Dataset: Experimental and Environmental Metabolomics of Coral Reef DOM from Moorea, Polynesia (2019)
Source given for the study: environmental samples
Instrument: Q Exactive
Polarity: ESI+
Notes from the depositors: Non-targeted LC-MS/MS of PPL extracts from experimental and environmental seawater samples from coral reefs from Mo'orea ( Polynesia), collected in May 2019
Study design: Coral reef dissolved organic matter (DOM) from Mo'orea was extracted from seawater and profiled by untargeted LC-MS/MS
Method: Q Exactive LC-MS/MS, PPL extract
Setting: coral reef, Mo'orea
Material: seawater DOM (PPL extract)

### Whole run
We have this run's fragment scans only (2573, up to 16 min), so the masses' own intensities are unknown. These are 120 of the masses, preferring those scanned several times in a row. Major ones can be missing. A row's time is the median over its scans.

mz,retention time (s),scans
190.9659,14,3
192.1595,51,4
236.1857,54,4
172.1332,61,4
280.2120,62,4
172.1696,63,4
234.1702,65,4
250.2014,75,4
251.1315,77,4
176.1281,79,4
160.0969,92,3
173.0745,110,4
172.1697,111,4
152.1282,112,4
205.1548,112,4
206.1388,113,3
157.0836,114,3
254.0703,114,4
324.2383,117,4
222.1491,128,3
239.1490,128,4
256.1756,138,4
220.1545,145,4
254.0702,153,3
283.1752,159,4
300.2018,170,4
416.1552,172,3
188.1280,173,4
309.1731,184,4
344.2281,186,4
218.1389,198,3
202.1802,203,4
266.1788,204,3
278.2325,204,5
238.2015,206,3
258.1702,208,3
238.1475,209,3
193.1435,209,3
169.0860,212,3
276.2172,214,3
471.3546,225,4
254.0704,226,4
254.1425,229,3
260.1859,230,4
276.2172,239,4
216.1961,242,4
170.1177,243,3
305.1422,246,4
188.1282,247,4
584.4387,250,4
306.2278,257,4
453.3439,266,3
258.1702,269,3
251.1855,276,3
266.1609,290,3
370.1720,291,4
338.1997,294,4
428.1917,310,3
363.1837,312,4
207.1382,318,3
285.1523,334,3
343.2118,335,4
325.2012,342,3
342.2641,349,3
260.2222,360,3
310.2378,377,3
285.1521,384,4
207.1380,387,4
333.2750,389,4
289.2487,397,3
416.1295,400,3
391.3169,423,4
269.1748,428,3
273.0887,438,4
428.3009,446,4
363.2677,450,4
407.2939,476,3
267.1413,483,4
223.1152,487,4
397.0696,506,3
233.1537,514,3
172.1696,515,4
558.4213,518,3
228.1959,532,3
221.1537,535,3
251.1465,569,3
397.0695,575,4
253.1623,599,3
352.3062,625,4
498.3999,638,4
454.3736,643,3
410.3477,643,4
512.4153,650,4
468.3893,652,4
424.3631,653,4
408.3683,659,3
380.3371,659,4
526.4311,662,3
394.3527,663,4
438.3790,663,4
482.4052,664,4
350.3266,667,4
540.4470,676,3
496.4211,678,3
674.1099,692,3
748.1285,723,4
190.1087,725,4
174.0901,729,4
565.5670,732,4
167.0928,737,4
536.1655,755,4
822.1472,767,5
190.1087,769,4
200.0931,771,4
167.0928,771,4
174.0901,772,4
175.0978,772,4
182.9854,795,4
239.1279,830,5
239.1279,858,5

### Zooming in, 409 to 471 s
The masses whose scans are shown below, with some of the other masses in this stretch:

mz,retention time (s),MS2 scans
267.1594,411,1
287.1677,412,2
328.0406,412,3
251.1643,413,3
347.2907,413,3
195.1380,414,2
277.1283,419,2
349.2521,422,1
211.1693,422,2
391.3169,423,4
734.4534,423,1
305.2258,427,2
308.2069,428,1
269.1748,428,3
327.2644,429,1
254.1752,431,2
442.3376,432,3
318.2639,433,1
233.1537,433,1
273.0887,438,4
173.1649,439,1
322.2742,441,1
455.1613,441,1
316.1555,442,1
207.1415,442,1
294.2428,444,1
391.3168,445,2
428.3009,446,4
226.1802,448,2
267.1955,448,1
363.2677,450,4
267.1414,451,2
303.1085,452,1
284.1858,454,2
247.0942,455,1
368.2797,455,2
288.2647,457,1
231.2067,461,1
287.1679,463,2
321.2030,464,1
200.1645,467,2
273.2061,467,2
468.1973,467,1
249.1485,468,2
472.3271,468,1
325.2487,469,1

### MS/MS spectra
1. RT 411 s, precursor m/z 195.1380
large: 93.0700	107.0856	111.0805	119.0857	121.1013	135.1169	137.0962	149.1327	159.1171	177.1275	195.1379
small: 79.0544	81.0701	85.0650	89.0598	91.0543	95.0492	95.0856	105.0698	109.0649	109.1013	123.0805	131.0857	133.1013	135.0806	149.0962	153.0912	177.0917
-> Ion formula C12H19O2+; adduct and structure open.
Peaks:
- 195.1379 = C12H19O2+ (precursor)
- 177.1275 = C12H17O+
- 159.1171 = C12H15+
- 153.0912 = C9H13O2+
- 149.1327 = C11H17+
- 149.0962 = C10H13O+
- 137.0962 = C9H13O+
- 135.1169 = C10H15+
- 135.0806 = C9H11O+
- 133.1013 = C10H13+
- 131.0857 = C10H11+
- 123.0805 = C8H11O+
- 121.1013 = C9H13+
- 119.0857 = C9H11+
- 111.0805 = C7H11O+
- 109.1013 = C8H13+
- 109.0649 = C7H9O+
- 107.0856 = C8H11+
- 105.0698 = C8H9+
- 95.0856 = C7H11+
- 95.0492 = C6H7O+
- 93.0700 = C7H9+
- 91.0543 = C7H7+
- 85.0650 = C5H9O+
- 81.0701 = C6H9+
- 79.0544 = C6H7+

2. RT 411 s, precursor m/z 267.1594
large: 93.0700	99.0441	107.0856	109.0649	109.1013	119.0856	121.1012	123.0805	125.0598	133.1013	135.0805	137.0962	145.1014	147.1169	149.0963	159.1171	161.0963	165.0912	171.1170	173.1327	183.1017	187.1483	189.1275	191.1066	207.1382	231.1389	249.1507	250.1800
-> Ion formula C15H23O4+; adduct and structure open.
Peaks:
- 231.1389 = C15H19O2+
- 207.1382 = C13H19O2+
- 191.1066 = C12H15O2+
- 189.1275 = C13H17O+
- 187.1483 = C14H19+
- 183.1017 = C10H15O3+
- 173.1327 = C13H17+
- 171.1170 = C13H15+
- 165.0912 = C10H13O2+
- 161.0963 = C11H13O+
- 159.1171 = C12H15+
- 149.0963 = C10H13O+
- 147.1169 = C11H15+
- 145.1014 = C11H13+
- 137.0962 = C9H13O+
- 135.0805 = C9H11O+
- 133.1013 = C10H13+
- 125.0598 = C7H9O2+
- 123.0805 = C8H11O+
- 121.1012 = C9H13+
- 119.0856 = C9H11+
- 109.1013 = C8H13+
- 109.0649 = C7H9O+
- 107.0856 = C8H11+
- 99.0441 = C5H7O2+
- 93.0700 = C7H9+
Structure candidates, most likely first:
- Dihydroartemisinin, CC1CCC2C(C)C(O)OC3OC4(C)CCC1C32OO4 as [M+H-H2O]+, p=5%
- CC1=COC2OC3(C)CCC4C(C)CCC1C24OO3 as [M+H]+, p=5%
- none of these, p=90%

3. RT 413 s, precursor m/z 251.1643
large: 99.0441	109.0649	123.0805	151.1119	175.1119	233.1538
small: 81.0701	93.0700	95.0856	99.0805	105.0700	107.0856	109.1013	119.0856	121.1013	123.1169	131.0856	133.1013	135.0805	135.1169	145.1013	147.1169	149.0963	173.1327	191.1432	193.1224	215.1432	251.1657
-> Ion formula C15H23O3+; adduct and structure open.
Peaks:
- 251.1657 = C15H23O3+ (precursor)
- 233.1538 = C15H21O2+
- 215.1432 = C15H19O+
- 193.1224 = C12H17O2+
- 191.1432 = C13H19O+
- 175.1119 = C12H15O+
- 173.1327 = C13H17+
- 151.1119 = C10H15O+
- 149.0963 = C10H13O+
- 147.1169 = C11H15+
- 145.1013 = C11H13+
- 135.1169 = C10H15+
- 135.0805 = C9H11O+
- 133.1013 = C10H13+
- 131.0856 = C10H11+
- 123.1169 = C9H15+
- 123.0805 = C8H11O+
- 121.1013 = C9H13+
- 119.0856 = C9H11+
- 109.1013 = C8H13+
- 109.0649 = C7H9O+
- 107.0856 = C8H11+
- 105.0700 = C8H9+
- 99.0805 = C6H11O+
- 99.0441 = C5H7O2+
- 95.0856 = C7H11+
- 93.0700 = C7H9+
- 81.0701 = C6H9+

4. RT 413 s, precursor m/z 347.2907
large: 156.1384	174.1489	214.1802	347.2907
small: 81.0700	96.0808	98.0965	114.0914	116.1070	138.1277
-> Ion formula C18H39N2O4+; adduct and structure open.
Peaks:
- 347.2907 = C18H39N2O4+ (precursor)
- 214.1802 = C12H24NO2+
- 174.1489 = C9H20NO2+
- 156.1384 = C9H18NO+
- 116.1070 = C6H14NO+
- 98.0965 = C6H12N+

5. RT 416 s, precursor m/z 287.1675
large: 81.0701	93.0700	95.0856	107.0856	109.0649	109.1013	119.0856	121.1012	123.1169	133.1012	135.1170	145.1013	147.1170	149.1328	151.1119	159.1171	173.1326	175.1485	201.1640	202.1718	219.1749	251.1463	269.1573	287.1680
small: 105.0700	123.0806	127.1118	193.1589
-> Level 4: C15H27O3S+.
Peaks:
- 287.1680 = C15H27O3S+ (precursor)
- 269.1573 = C15H25O2S+
- 251.1463 = C15H23OS+
- 219.1749 = C15H23O+
- 202.1718 = C15H22+•
- 201.1640 = C15H21+
- 193.1589 = C13H21O+
- 175.1485 = C13H19+
- 173.1326 = C13H17+
- 159.1171 = C12H15+
- 151.1119 = C10H15O+
- 149.1328 = C11H17+
- 147.1170 = C11H15+
- 145.1013 = C11H13+
- 135.1170 = C10H15+
- 133.1012 = C10H13+
- 127.1118 = C8H15O+
- 123.1169 = C9H15+
- 123.0806 = C8H11O+
- 121.1012 = C9H13+
- 119.0856 = C9H11+
- 109.1013 = C8H13+
- 109.0649 = C7H9O+
- 107.0856 = C8H11+
- 105.0700 = C8H9+
- 95.0856 = C7H11+
- 93.0700 = C7H9+
- 81.0701 = C6H9+

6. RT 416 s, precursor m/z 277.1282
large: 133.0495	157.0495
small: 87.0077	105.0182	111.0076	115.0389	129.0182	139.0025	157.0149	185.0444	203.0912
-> C12H20O7, seen as [M+H]+. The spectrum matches Triethyl citrate, C(C(=O)OCC)C(O)(CC(=O)OCC)C(=O)OCC (MSI level 2).
Peaks:
- 203.0912 = C9H15O5+
- 157.0495 = C7H9O4+
- 133.0495 = C5H9O4+
- 129.0182 = C5H5O4+
- 115.0389 = C5H7O3+
- 111.0076 = C5H3O3+
- 105.0182 = C3H5O4+
- 87.0077 = C3H3O3+

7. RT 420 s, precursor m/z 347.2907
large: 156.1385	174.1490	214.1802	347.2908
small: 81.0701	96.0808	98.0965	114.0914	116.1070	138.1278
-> Ion formula C18H39N2O4+; adduct and structure open.
Peaks:
- 347.2908 = C18H39N2O4+ (precursor)
- 214.1802 = C12H24NO2+
- 174.1490 = C9H20NO2+
- 156.1385 = C9H18NO+
- 116.1070 = C6H14NO+
- 98.0965 = C6H12N+

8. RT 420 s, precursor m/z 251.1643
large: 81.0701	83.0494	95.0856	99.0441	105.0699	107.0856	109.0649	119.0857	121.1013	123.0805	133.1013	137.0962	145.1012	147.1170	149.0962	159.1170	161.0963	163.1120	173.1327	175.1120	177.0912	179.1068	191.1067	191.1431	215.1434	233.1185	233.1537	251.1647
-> Ion formula C15H23O3+; adduct and structure open.
Peaks:
- 251.1647 = C15H23O3+ (precursor)
- 233.1537 = C15H21O2+
- 215.1434 = C15H19O+
- 191.1431 = C13H19O+
- 191.1067 = C12H15O2+
- 179.1068 = C11H15O2+
- 177.0912 = C11H13O2+
- 175.1120 = C12H15O+
- 173.1327 = C13H17+
- 163.1120 = C11H15O+
- 161.0963 = C11H13O+
- 159.1170 = C12H15+
- 149.0962 = C10H13O+
- 147.1170 = C11H15+
- 145.1012 = C11H13+
- 137.0962 = C9H13O+
- 133.1013 = C10H13+
- 123.0805 = C8H11O+
- 121.1013 = C9H13+
- 119.0857 = C9H11+
- 109.0649 = C7H9O+
- 107.0856 = C8H11+
- 105.0699 = C8H9+
- 99.0441 = C5H7O2+
- 95.0856 = C7H11+
- 83.0494 = C5H7O+
- 81.0701 = C6H9+

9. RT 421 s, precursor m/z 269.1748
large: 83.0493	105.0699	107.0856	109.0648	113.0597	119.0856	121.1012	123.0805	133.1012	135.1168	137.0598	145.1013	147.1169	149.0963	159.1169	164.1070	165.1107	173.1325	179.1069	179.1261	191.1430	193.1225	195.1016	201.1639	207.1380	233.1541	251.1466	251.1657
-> Ion formula C15H25O4+; adduct and structure open.
Peaks:
- 233.1541 = C15H21O2+
- 207.1380 = C13H19O2+
- 195.1016 = C11H15O3+
- 193.1225 = C12H17O2+
- 191.1430 = C13H19O+
- 179.1069 = C11H15O2+
- 173.1325 = C13H17+
- 159.1169 = C12H15+
- 149.0963 = C10H13O+
- 147.1169 = C11H15+
- 145.1013 = C11H13+
- 137.0598 = C8H9O2+
- 135.1168 = C10H15+
- 133.1012 = C10H13+
- 123.0805 = C8H11O+
- 121.1012 = C9H13+
- 119.0856 = C9H11+
- 113.0597 = C6H9O2+
- 109.0648 = C7H9O+
- 107.0856 = C8H11+
- 105.0699 = C8H9+
- 83.0493 = C5H7O+

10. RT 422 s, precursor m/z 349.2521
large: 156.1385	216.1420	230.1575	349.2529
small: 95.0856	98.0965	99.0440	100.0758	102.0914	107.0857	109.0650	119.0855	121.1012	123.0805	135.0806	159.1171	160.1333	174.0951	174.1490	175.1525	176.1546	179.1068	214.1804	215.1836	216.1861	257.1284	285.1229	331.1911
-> By mass alone: 174.1490 C9H20NO2+, 156.1385 C9H18NO+, 100.0758 C5H10NO+.

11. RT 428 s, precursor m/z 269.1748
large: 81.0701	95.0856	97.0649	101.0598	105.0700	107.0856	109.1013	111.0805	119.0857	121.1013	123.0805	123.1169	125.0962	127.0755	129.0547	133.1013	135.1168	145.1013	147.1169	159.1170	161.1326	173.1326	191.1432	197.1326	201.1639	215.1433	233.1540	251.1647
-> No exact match. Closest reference: 5-hydroxyculmorin, CC1(C)C(O)CCC2(C)C3C(O)CC2(C)C(O)C31 ([M+H-H2O]+ 237.1849), shifted by +31.9898 (+O2). (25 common, 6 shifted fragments) That gives C15H25O4+. Treat the relationship as a lead only.
Peaks:
- 251.1647 = C15H23O3+
- 233.1540 = C15H21O2+
- 173.1326 = C13H17+
- 161.1326 = C12H17+
- 159.1170 = C12H15+
- 147.1169 = C11H15+
- 145.1013 = C11H13+
- 135.1168 = C10H15+
- 133.1013 = C10H13+
- 129.0547 = C6H9O3+
- 127.0755 = C7H11O2+
- 125.0962 = C8H13O+
- 123.1169 = C9H15+
- 123.0805 = C8H11O+
- 121.1013 = C9H13+
- 119.0857 = C9H11+
- 111.0805 = C7H11O+
- 109.1013 = C8H13+
- 107.0856 = C8H11+
- 105.0700 = C8H9+
- 101.0598 = C5H9O2+
- 97.0649 = C6H9O+
- 95.0856 = C7H11+
- 81.0701 = C6H9+

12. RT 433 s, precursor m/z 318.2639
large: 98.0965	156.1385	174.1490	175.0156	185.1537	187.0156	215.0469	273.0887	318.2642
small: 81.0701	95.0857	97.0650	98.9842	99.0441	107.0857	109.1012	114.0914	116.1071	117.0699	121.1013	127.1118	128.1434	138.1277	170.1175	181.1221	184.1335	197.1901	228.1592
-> By mass alone: 174.1490 C9H20NO2+, 156.1385 C9H18NO+, 127.1118 C8H15O+, 117.0699 C9H9+, 116.1071 C6H14NO+, 114.0914 C6H12NO+, 109.1012 C8H13+, 98.0965 C6H12N+.

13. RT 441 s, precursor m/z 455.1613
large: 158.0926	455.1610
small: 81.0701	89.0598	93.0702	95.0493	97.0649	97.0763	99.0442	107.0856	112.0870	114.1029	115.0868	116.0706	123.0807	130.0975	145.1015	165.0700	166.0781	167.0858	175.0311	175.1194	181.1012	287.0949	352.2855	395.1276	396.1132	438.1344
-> Losses from the precursor: NH3 to 438.1344. By mass alone: 167.0858 C13H11+, 158.0926 C6H12N3O2+, 145.1015 C11H13+, 130.0975 C5H12N3O+, 123.0807 C8H11O+, 116.0706 C5H10NO2+, 115.0868 C5H11N2O+, 114.1029 C5H12N3+, 112.0870 C5H10N3+, 107.0856 C8H11+, 99.0442 C5H7O2+, 97.0763 C5H9N2+, 97.0649 C6H9O+, 95.0493 C6H7O+, 93.0702 C7H9+, 89.0598 C4H9O2+, 81.0701 C6H9+. Candidate ion formulas, none certain: C21H29Cl2N4O3+ 0.09.

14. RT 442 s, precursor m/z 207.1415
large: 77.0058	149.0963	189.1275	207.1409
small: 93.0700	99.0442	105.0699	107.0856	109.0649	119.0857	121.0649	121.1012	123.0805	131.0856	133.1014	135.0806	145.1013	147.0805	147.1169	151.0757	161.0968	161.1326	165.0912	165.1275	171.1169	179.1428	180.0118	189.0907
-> Ion formula C10H23O2S+; adduct and structure open. This ion alone may not settle the call.
Peaks:
- 207.1409 = C10H23O2S+ (precursor)
- 121.1012 = C9H13+
- 107.0856 = C8H11+
- 93.0700 = C7H9+
- 77.0058 = C2H5OS+

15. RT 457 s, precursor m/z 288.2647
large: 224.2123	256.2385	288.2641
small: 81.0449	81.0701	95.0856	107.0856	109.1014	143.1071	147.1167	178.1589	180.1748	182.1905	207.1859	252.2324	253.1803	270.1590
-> Losses from the precursor: CH4O to 256.2385. Candidate ion formulas, none certain: C15H34N3O2+ 0.79. Top candidate: [M+H]+ of C15H33N3O2. Under C15H34N3O2+: fragments: 256.2385 C14H30N3O+, 224.2123 C13H26N3+, 207.1859 C13H23N2+, 182.1905 C12H24N+.

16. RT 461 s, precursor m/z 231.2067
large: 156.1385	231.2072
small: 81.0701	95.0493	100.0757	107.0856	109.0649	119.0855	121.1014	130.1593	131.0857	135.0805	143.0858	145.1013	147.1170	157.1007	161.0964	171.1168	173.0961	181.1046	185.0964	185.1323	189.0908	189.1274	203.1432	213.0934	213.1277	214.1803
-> Ion C12H27N2O2+, likely [M+H]+ of C12H26N2O2; structure open.
Peaks:
- 231.2072 = C12H27N2O2+ (precursor)
- 214.1803 = C12H24NO2+
- 156.1385 = C9H18NO+
- 130.1593 = C8H20N+
- 119.0855 = C9H11+
- 100.0757 = C5H10NO+
- 95.0493 = C6H7O+
Structure candidates for C12H26N2O2 [M+H]+, most likely first:
- 1,1-dibutyl-3-(3-hydroxypropyl)urea, CCCCN(CCCC)C(=O)NCCCO, p=10%
- none of these, p=90%

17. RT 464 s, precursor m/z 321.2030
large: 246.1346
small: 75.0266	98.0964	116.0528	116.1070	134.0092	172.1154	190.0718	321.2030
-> Candidate ion formulas, none certain: C15H33N2OS2+ 0.88. Top candidate: [M+H]+ of C15H32N2OS2. Under C15H33N2OS2+: assigned product ions: 246.1346 C12H24NS2+, 190.0718 C8H16NS2+, 172.1154 C9H18NS+, 116.1070 C6H14NO+, 116.0528 C5H10NS+.

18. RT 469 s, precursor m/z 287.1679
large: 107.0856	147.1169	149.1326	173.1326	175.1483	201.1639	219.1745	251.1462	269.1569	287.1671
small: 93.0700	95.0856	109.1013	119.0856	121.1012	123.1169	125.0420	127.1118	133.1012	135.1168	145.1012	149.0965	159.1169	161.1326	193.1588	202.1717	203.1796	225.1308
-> Ion formula probably C15H27O3S+. This ion alone may not settle the call.
Peaks:
- 287.1671 = C15H27O3S+ (precursor)
- 269.1569 = C15H25O2S+
- 251.1462 = C15H23OS+
- 225.1308 = C13H21OS+
- 219.1745 = C15H23O+
- 203.1796 = C15H23+
- 202.1717 = C15H22+•
- 201.1639 = C15H21+
- 193.1588 = C13H21O+
- 175.1483 = C13H19+
- 173.1326 = C13H17+
- 161.1326 = C12H17+
- 159.1169 = C12H15+
- 149.1326 = C11H17+
- 149.0965 = C10H13O+
- 147.1169 = C11H15+
- 145.1012 = C11H13+
- 135.1168 = C10H15+
- 133.1012 = C10H13+
- 127.1118 = C8H15O+
- 125.0420 = C7H9S+
- 123.1169 = C9H15+
- 121.1012 = C9H13+
- 119.0856 = C9H11+
- 109.1013 = C8H13+
- 107.0856 = C8H11+
- 95.0856 = C7H11+
- 93.0700 = C7H9+

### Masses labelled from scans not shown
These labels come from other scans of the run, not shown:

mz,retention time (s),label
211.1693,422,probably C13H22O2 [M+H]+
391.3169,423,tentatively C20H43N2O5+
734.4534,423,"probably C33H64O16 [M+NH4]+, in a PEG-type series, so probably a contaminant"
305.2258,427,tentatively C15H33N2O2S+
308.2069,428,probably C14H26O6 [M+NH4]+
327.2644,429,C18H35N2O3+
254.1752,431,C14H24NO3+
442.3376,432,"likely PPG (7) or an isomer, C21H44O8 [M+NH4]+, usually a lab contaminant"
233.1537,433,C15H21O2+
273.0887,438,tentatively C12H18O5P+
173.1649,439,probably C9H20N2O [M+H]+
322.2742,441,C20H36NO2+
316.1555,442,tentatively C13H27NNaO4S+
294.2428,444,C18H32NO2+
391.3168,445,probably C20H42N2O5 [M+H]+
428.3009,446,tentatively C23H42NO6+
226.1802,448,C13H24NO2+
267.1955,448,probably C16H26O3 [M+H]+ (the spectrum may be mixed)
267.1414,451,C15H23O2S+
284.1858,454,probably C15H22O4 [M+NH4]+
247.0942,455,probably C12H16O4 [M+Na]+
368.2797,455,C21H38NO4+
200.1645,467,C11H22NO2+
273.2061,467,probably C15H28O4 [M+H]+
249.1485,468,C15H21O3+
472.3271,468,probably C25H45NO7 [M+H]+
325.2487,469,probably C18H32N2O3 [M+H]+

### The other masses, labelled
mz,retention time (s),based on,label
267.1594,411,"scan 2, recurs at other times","C15H23O4+ (perhaps background, or a peak's tail)"
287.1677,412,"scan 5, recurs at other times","C15H27O3S+ (perhaps background, or a peak's tail)"
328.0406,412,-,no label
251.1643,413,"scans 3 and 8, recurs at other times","C15H23O3+ (perhaps background, or a peak's tail)"
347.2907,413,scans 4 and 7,C18H39N2O4+
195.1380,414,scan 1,C12H19O2+
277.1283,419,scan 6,"putatively Triethyl citrate, C12H20O7 [M+H]+, usually a lab contaminant"
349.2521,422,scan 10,no label
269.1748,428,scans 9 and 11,C15H25O4+
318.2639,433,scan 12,no label
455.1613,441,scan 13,no label
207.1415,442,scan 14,probably C10H23O2S+
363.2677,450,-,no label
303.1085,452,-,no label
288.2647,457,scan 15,no label
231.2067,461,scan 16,probably C12H26N2O2 [M+H]+
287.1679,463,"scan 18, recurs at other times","tentatively C15H27O3S+ (perhaps background, or a peak's tail)"
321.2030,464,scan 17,no label
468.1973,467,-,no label